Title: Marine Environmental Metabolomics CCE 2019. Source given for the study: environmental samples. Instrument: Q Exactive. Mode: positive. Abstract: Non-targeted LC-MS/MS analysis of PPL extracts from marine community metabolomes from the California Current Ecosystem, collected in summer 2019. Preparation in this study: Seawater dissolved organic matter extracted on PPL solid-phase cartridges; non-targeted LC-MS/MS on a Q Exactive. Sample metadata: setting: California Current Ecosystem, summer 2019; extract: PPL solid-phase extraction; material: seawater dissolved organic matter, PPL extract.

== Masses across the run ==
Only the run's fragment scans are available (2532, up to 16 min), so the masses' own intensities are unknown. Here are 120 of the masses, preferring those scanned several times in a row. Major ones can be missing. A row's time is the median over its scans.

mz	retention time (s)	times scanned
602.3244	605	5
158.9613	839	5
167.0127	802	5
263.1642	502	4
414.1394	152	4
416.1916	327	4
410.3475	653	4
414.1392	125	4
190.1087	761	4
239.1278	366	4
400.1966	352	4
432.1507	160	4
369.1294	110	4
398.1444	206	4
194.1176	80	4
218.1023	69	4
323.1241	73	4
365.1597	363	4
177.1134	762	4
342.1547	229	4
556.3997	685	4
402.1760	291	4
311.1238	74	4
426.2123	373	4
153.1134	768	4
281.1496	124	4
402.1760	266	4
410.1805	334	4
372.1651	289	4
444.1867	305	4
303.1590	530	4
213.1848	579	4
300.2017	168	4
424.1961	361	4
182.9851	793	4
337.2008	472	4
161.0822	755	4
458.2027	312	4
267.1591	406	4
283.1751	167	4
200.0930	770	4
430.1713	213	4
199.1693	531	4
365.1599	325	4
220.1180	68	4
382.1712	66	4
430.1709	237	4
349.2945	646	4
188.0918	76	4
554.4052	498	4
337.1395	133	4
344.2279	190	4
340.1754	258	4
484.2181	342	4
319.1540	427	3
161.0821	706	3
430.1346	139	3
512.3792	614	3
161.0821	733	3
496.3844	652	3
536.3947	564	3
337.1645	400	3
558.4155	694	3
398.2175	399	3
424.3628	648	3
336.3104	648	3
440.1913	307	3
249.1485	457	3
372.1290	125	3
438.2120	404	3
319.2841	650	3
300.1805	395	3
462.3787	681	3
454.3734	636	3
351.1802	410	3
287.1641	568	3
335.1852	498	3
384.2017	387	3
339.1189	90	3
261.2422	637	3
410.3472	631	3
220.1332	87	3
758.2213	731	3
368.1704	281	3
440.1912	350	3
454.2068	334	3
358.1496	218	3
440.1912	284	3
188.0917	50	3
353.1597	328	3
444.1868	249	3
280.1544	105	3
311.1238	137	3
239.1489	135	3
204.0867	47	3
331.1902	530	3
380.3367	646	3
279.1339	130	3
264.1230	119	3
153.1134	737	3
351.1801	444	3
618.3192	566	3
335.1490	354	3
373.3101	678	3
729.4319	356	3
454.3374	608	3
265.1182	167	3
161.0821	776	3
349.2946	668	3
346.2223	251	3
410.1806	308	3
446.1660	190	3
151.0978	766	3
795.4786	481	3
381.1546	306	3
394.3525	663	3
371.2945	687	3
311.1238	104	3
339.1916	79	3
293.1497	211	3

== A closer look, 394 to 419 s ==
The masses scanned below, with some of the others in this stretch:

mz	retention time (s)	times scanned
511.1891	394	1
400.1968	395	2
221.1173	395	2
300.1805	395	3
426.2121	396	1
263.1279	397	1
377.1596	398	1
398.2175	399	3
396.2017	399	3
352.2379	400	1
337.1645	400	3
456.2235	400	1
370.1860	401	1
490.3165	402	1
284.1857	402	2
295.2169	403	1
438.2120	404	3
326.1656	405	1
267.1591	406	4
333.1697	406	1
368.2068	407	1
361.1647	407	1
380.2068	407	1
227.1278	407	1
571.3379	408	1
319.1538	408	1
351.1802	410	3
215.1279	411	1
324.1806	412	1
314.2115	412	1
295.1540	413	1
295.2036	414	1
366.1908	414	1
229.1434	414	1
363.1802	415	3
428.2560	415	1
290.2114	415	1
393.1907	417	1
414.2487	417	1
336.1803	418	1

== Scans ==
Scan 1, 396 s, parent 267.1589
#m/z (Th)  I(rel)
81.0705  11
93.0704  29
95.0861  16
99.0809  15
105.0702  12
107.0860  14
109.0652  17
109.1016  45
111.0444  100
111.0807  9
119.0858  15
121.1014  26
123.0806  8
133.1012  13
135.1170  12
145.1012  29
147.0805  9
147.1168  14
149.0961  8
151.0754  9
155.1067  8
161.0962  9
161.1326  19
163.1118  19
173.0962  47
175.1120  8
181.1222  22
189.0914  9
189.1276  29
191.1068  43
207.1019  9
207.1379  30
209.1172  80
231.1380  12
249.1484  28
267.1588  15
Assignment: Ion C15H23O4+, likely [M+H]+ of C15H22O4; structure open. Estimated probability 0.80.
Annotated peaks:
- 267.1588 = precursor
- 249.1484 = C15H21O3+ (H2O lost)
- 231.1380 = C15H19O2+ (2 H2O lost)
- 209.1172 = C12H17O3+ (C3H6O lost)
- 207.1379 = C13H19O2+ (C2H4O2 lost)
- 207.1019 = C12H15O3+ (C3H8O lost)
- 191.1068 = C12H15O2+ (C3H8O2 lost)
- 189.1276 = C13H17O+ (C2H6O3 lost)
- 189.0914 = C12H13O2+
- 181.1222 = C11H17O2+ (C4H6O2 lost)
- 175.1120 = C12H15O+ (C3H8O3 lost)
- 173.0962 = C12H13O+
- 163.1118 = C11H15O+
- 161.1326 = C12H17+
- 161.0962 = C11H13O+
- 155.1067 = C9H15O2+
- 151.0754 = C9H11O2+
- 149.0961 = C10H13O+
- 147.1168 = C11H15+
- 147.0805 = C10H11O+
- 135.1170 = C10H15+
- 123.0806 = C8H11O+
- 119.0858 = C9H11+
- 111.0807 = C7H11O+
- 111.0444 = C6H7O2+
- 109.1016 = C8H13+
- 109.0652 = C7H9O+
- 107.0860 = C8H11+
- 105.0702 = C8H9+
- 99.0809 = C6H11O+
- 95.0861 = C7H11+
- 93.0704 = C7H9+
- 81.0705 = C6H9+

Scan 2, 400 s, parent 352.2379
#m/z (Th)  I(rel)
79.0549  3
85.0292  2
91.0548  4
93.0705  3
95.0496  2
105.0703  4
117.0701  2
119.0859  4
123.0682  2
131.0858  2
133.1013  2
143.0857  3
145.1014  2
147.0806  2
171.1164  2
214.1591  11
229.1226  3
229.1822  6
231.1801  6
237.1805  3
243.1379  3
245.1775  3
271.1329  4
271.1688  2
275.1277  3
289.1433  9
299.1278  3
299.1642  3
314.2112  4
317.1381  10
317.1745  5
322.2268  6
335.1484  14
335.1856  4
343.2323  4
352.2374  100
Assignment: Fragments with one fitting formula: 147.0806 C10H11O+, 143.0857 C11H11+, 131.0858 C10H11+, 119.0859 C9H11+, 117.0701 C9H9+, 105.0703 C8H9+, 95.0496 C6H7O+, 93.0705 C7H9+, 91.0548 C7H7+, 85.0292 C4H5O2+, 79.0549 C6H7+. Often a marker: 91.0548 (benzyl or tropylium); isomers are possible.

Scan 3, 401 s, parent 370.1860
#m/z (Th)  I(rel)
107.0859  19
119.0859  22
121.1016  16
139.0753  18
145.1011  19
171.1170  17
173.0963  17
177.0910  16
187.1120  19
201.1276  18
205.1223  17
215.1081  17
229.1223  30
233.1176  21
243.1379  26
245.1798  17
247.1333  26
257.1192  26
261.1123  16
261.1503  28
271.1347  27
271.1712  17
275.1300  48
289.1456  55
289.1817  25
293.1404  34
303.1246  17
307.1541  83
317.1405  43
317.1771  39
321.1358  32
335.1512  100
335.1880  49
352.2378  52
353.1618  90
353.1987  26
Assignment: Ion C18H28NO7+, likely [M+NH4]+ of C18H24O7; structure open.

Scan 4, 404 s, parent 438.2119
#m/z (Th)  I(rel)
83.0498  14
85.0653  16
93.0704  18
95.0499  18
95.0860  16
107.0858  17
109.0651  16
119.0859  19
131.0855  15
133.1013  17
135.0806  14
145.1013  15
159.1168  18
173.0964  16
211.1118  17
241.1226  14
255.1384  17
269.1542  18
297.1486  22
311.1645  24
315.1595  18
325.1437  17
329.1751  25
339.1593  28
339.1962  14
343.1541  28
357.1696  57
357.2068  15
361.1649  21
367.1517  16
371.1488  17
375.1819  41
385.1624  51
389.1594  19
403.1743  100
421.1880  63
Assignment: Ion C22H32NO8+, likely [M+NH4]+ of C22H28O8; structure open. Estimated probability 0.97.
Annotated peaks:
- 421.1880 = C22H29O8+ (NH3 lost)
- 375.1819 = C21H27O6+ (CH5NO2 lost)
- 361.1649 = C20H25O6+ (C2H7NO2 lost)
- 339.1593 = C21H23O4+
- 329.1751 = C20H25O4+
- 325.1437 = C20H21O4+
- 315.1595 = C19H23O4+
- 311.1645 = C20H23O3+
- 297.1486 = C19H21O3+
- 269.1542 = C18H21O2+
- 255.1384 = C17H19O2+
- 241.1226 = C16H17O2+
- 211.1118 = C15H15O+
- 173.0964 = C12H13O+
- 159.1168 = C12H15+
- 135.0806 = C9H11O+
- 131.0855 = C10H11+
- 119.0859 = C9H11+
- 109.0651 = C7H9O+
- 107.0858 = C8H11+
- 95.0860 = C7H11+
- 95.0499 = C6H7O+
- 93.0704 = C7H9+
- 85.0653 = C5H9O+
- 83.0498 = C5H7O+

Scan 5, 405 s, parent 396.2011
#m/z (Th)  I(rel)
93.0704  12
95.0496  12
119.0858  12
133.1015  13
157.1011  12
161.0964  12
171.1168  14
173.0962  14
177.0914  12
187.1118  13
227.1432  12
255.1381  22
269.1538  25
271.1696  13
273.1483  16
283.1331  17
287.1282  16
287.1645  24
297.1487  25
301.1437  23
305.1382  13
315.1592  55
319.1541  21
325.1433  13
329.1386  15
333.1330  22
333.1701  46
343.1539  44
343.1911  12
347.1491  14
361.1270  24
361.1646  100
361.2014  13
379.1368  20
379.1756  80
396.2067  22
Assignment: Ion C20H30NO7+, likely [M+NH4]+ of C20H26O7; structure open. Estimated probability 0.97.
Annotated peaks:
- 396.2067 = precursor
- 379.1756 = C20H27O7+ (NH3 lost)
- 347.1491 = C19H23O6+
- 333.1701 = C19H25O5+ (CH5NO2 lost)
- 329.1386 = C19H21O5+
- 319.1541 = C18H23O5+ (C2H7NO2 lost)
- 315.1592 = C19H23O4+
- 301.1437 = C18H21O4+
- 297.1487 = C19H21O3+
- 287.1645 = C18H23O3+
- 287.1282 = C17H19O4+
- 283.1331 = C18H19O3+
- 271.1696 = C18H23O2+
- 269.1538 = C18H21O2+
- 255.1381 = C17H19O2+
- 227.1432 = C16H19O+
- 187.1118 = C13H15O+
- 177.0914 = C11H13O2+
- 173.0962 = C12H13O+
- 171.1168 = C13H15+
- 161.0964 = C11H13O+
- 157.1011 = C12H13+
- 119.0858 = C9H11+
- 95.0496 = C6H7O+
- 93.0704 = C7H9+

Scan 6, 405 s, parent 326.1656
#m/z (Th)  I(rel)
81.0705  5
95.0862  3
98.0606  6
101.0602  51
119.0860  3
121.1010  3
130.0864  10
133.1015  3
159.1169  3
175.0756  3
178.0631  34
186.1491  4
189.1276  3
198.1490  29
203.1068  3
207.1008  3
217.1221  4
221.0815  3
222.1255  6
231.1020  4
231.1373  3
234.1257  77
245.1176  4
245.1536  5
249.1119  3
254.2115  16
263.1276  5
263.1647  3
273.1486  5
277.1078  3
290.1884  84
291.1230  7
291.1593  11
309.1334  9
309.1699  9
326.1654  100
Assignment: Fragments with one fitting formula: 101.0602 C5H9O2+, 98.0606 C5H8NO+, 81.0705 C6H9+.

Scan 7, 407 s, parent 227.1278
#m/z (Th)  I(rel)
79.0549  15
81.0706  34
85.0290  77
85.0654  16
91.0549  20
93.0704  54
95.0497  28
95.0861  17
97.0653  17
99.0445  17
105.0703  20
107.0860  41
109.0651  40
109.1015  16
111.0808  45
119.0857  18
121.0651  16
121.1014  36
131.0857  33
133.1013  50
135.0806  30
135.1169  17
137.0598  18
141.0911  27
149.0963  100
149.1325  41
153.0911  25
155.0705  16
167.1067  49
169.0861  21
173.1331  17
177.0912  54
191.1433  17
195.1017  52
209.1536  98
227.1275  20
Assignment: Ion C12H19O4+, likely [M+H]+ of C12H18O4; structure open. Estimated probability 0.83.
Annotated peaks:
- 227.1275 = precursor
- 195.1017 = C11H15O3+ (CH4O lost)
- 177.0912 = C11H13O2+
- 169.0861 = C9H13O3+ (C3H6O lost)
- 167.1067 = C10H15O2+ (C2H4O2 lost)
- 155.0705 = C8H11O3+ (C4H8O lost)
- 153.0911 = C9H13O2+ (C3H6O2 lost)
- 149.1325 = C11H17+ (CH2O4 lost)
- 149.0963 = C10H13O+ (C2H6O3 lost)
- 141.0911 = C8H13O2+ (C4H6O2 lost)
- 137.0598 = C8H9O2+ (C4H10O2 lost)
- 135.1169 = C10H15+ (C2H4O4 lost)
- 135.0806 = C9H11O+ (C3H8O3 lost)
- 131.0857 = C10H11+
- 121.0651 = C8H9O+
- 119.0857 = C9H11+
- 111.0808 = C7H11O+
- 109.1015 = C8H13+
- 109.0651 = C7H9O+
- 107.0860 = C8H11+
- 105.0703 = C8H9+
- 99.0445 = C5H7O2+
- 97.0653 = C6H9O+
- 95.0861 = C7H11+
- 95.0497 = C6H7O+
- 93.0704 = C7H9+
- 91.0549 = C7H7+
- 85.0654 = C5H9O+
- 85.0290 = C4H5O2+
- 81.0706 = C6H9+
- 79.0549 = C6H7+

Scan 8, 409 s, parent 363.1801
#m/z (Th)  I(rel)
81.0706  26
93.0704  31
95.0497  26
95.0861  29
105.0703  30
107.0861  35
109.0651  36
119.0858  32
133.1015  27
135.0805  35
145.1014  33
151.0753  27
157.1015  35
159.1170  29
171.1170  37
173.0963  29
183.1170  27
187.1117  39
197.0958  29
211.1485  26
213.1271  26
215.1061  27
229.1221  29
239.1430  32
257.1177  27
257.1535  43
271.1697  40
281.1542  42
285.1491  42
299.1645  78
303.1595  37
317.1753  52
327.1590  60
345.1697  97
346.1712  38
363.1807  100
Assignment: Ion C20H27O6+, likely [M+H]+ of C20H26O6; structure open. Estimated probability 0.93.
Annotated peaks:
- 363.1807 = precursor
- 317.1753 = C19H25O4+ (CH2O2 lost)
- 303.1595 = C18H23O4+ (C2H4O2 lost)
- 299.1645 = C19H23O3+ (CH2O2 + H2O lost)
- 285.1491 = C18H21O3+ (C2H6O3 lost)
- 281.1542 = C19H21O2+
- 271.1697 = C18H23O2+ (C2H4O4 lost)
- 257.1535 = C17H21O2+
- 257.1177 = C16H17O3+
- 239.1430 = C17H19O+
- 229.1221 = C15H17O2+
- 211.1485 = C16H19+
- 197.0958 = C14H13O+
- 187.1117 = C13H15O+
- 183.1170 = C14H15+
- 173.0963 = C12H13O+
- 171.1170 = C13H15+
- 159.1170 = C12H15+
- 157.1015 = C12H13+
- 151.0753 = C9H11O2+
- 135.0805 = C9H11O+
- 119.0858 = C9H11+
- 109.0651 = C7H9O+
- 107.0861 = C8H11+
- 105.0703 = C8H9+
- 95.0861 = C7H11+
- 95.0497 = C6H7O+
- 93.0704 = C7H9+
- 81.0706 = C6H9+

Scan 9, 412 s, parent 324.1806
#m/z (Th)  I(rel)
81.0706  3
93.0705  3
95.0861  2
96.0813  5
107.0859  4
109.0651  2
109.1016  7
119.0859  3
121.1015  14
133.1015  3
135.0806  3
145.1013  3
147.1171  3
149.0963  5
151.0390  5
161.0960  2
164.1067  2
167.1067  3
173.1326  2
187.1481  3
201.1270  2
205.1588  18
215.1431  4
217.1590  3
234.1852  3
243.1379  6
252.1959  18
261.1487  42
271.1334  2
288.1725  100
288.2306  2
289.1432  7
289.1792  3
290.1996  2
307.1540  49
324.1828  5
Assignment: Ion C17H26NO5+, likely [M+NH4]+ of C17H22O5; structure open.

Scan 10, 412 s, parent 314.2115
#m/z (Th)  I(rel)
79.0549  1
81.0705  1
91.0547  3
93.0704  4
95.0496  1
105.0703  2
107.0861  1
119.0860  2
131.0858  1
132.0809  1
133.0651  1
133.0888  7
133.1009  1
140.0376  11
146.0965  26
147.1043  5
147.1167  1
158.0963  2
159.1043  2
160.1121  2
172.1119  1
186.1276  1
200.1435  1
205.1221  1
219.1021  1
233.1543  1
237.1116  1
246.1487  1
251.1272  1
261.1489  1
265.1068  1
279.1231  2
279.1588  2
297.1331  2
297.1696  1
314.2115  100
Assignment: Tentative composition C20H28NO2+. Estimated probability 0.78.
Annotated peaks:
- 314.2115 = precursor
- 233.1543 = C15H21O2+ (C5H7N lost)
- 186.1276 = C13H16N+
- 172.1119 = C12H14N+
- 160.1121 = C11H14N+
- 158.0963 = C11H12N+
- 147.1167 = C11H15+
- 147.1043 = C10H13N+•
- 146.0965 = C10H12N+
- 133.0651 = C9H9O+
- 119.0860 = C9H11+
- 105.0703 = C8H9+
- 93.0704 = C7H9+
- 91.0547 = C7H7+
- 81.0705 = C6H9+
Chance of each structure for C20H27NO2 [M+H]+:
- 0.12 O=C1OC(CCN2CCCc3ccccc32)CC12CCCCC2
- 0.88 none of these

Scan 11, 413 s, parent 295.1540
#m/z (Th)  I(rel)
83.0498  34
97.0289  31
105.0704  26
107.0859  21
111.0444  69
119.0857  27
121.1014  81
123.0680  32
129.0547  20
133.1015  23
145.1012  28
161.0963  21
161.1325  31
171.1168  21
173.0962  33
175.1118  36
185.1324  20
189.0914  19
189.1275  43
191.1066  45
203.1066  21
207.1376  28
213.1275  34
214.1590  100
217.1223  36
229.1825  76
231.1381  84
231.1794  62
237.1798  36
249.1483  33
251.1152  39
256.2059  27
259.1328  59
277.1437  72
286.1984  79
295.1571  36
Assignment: Ion C16H23O5+, likely [M+H]+ of C16H22O5; structure open. Estimated probability 0.94.
Annotated peaks:
- 295.1571 = precursor
- 277.1437 = C16H21O4+ (H2O lost)
- 259.1328 = C16H19O3+ (2 H2O lost)
- 231.1381 = C15H19O2+ (CH2O2 + H2O lost)
- 217.1223 = C14H17O2+ (C2H6O3 lost)
- 213.1275 = C15H17O+
- 203.1066 = C13H15O2+ (C3H8O3 lost)
- 191.1066 = C12H15O2+
- 189.1275 = C13H17O+
- 189.0914 = C12H13O2+
- 185.1324 = C14H17+
- 175.1118 = C12H15O+
- 173.0962 = C12H13O+
- 171.1168 = C13H15+
- 161.1325 = C12H17+
- 161.0963 = C11H13O+
- 129.0547 = C6H9O3+
- 119.0857 = C9H11+
- 111.0444 = C6H7O2+
- 107.0859 = C8H11+
- 105.0704 = C8H9+
- 97.0289 = C5H5O2+
- 83.0498 = C5H7O+

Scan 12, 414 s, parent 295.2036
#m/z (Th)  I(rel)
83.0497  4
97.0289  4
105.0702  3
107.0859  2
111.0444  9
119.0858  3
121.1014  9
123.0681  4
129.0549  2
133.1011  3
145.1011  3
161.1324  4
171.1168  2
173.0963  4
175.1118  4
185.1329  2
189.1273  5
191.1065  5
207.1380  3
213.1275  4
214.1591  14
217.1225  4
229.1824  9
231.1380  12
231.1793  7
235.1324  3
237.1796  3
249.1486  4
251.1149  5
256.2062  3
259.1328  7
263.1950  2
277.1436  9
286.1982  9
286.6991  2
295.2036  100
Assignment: Fragments with one fitting formula: 173.0963 C12H13O+, 129.0549 C6H9O3+, 119.0858 C9H11+, 111.0444 C6H7O2+, 107.0859 C8H11+, 105.0702 C8H9+, 97.0289 C5H5O2+, 83.0497 C5H7O+.

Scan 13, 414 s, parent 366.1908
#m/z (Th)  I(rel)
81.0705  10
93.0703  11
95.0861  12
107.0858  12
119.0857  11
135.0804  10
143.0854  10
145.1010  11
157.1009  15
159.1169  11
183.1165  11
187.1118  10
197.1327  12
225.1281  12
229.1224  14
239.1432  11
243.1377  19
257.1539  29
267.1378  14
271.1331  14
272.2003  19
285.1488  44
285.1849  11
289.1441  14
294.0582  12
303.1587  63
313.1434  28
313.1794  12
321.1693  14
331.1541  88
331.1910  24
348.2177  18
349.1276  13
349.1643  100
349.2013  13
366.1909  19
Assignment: Ion C19H28NO6+, likely [M+NH4]+ of C19H24O6; structure open.

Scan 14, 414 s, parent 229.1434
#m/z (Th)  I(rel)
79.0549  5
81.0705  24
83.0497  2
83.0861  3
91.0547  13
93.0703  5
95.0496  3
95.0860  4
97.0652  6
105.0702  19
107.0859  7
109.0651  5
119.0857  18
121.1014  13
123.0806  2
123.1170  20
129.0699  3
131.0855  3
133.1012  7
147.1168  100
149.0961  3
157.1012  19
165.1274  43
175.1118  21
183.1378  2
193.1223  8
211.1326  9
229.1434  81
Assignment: Likely the lipid FA 12:2;O2 (C12H20O4, [M+H]+). Estimated probability 0.77.
Annotated peaks:
- 229.1434 = precursor
- 211.1326 = C12H19O3+ (H2O lost)
- 193.1223 = C12H17O2+ (2 H2O lost)
- 175.1118 = C12H15O+ (3 H2O lost)
- 165.1274 = C11H17O+ (CH2O2 + H2O lost)
- 157.1012 = C12H13+
- 147.1168 = C11H15+
- 123.1170 = C9H15+
- 119.0857 = C9H11+
- 109.0651 = C7H9O+
- 107.0859 = C8H11+
- 105.0702 = C8H9+
- 97.0652 = C6H9O+
- 95.0860 = C7H11+
- 93.0703 = C7H9+
- 91.0547 = C7H7+
- 81.0705 = C6H9+
- 79.0549 = C6H7+

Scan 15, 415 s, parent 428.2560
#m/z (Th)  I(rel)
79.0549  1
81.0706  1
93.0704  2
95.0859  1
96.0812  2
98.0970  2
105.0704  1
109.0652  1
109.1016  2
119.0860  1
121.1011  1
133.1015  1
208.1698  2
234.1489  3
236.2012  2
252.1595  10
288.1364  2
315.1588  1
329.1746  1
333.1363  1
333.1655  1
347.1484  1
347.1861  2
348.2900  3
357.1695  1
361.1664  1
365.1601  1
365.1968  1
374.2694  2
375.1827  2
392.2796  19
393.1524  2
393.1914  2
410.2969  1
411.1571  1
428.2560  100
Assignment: Losses from the precursor: HCl to 392.2796, HPO3 to 348.2900. Fragments with one fitting formula: 119.0860 C9H11+, 109.1016 C8H13+, 109.0652 C7H9O+, 105.0704 C8H9+, 98.0970 C6H12N+, 96.0812 C6H10N+, 95.0859 C7H11+, 93.0704 C7H9+, 81.0706 C6H9+, 79.0549 C6H7+.

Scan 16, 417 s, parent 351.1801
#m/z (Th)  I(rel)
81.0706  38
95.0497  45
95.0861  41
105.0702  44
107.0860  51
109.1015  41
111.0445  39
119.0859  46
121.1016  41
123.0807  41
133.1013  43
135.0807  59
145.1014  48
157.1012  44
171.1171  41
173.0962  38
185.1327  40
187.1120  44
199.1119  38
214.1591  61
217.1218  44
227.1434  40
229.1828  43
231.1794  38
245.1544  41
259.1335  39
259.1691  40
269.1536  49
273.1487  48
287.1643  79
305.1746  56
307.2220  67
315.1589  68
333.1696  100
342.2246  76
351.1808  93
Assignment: Ion C19H27O6+, likely [M+H]+ of C19H26O6; structure open. Estimated probability 0.83.
Annotated peaks:
- 351.1808 = precursor
- 287.1643 = C18H23O3+ (CH2O2 + H2O lost)
- 273.1487 = C17H21O3+ (C2H6O3 lost)
- 269.1536 = C18H21O2+
- 259.1335 = C16H19O3+ (C3H8O3 lost)
- 245.1544 = C16H21O2+
- 227.1434 = C16H19O+
- 199.1119 = C14H15O+
- 187.1120 = C13H15O+
- 185.1327 = C14H17+
- 173.0962 = C12H13O+
- 171.1171 = C13H15+
- 157.1012 = C12H13+
- 135.0807 = C9H11O+
- 123.0807 = C8H11O+
- 119.0859 = C9H11+
- 111.0445 = C6H7O2+
- 109.1015 = C8H13+
- 107.0860 = C8H11+
- 105.0702 = C8H9+
- 95.0861 = C7H11+
- 95.0497 = C6H7O+
- 81.0706 = C6H9+

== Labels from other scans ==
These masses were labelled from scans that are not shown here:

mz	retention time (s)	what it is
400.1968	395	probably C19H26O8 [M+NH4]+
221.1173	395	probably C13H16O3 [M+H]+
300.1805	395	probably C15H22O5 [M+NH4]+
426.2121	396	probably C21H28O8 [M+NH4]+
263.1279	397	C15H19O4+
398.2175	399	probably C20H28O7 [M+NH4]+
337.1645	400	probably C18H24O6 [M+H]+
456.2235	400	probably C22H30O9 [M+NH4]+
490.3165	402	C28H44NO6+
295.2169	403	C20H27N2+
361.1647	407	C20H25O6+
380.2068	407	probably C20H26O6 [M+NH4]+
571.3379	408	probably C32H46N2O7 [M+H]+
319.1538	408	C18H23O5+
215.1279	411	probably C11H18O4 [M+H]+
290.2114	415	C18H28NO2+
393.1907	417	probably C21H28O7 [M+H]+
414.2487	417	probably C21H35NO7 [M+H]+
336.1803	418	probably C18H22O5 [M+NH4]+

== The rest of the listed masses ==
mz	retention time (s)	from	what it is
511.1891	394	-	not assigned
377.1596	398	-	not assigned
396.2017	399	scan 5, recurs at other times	probably C20H26O7 [M+NH4]+ (perhaps background, or a peak's tail)
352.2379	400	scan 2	not assigned
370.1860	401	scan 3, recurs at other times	probably C18H24O7 [M+NH4]+ (perhaps background, or a peak's tail)
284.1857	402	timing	probably [M+NH4]+ of the molecule that gives 267.1591 (C15H22O4)
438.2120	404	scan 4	probably C22H28O8 [M+NH4]+
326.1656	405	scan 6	not assigned
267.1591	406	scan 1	probably C15H22O4 [M+H]+
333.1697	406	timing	probably [M+H-H2O]+ of the molecule that gives 351.1802 (C19H26O6)
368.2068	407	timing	probably [M+NH4]+ of the molecule that gives 351.1802 (C19H26O6)
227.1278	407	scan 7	probably C12H18O4 [M+H]+
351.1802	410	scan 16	probably C19H26O6 [M+H]+
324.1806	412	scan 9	probably C17H22O5 [M+NH4]+
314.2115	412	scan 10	tentatively C20H28NO2+
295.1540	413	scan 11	probably C16H22O5 [M+H]+
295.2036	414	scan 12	not assigned
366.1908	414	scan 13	probably C19H24O6 [M+NH4]+
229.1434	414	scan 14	likely FA 12:2;O2, C12H20O4 [M+H]+
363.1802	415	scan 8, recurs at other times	probably C20H26O6 [M+H]+ (perhaps background, or a peak's tail)
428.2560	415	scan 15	not assigned

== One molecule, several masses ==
- At 406 s, 2 masses probably come from one molecule, C15H22O4: 267.1591 [M+H]+ and 284.1857 [M+NH4]+.
- At 410 s, 3 masses probably come from one molecule, C19H26O6: 351.1802 [M+H]+, 368.2068 [M+NH4]+ and 333.1697 [M+H-H2O]+.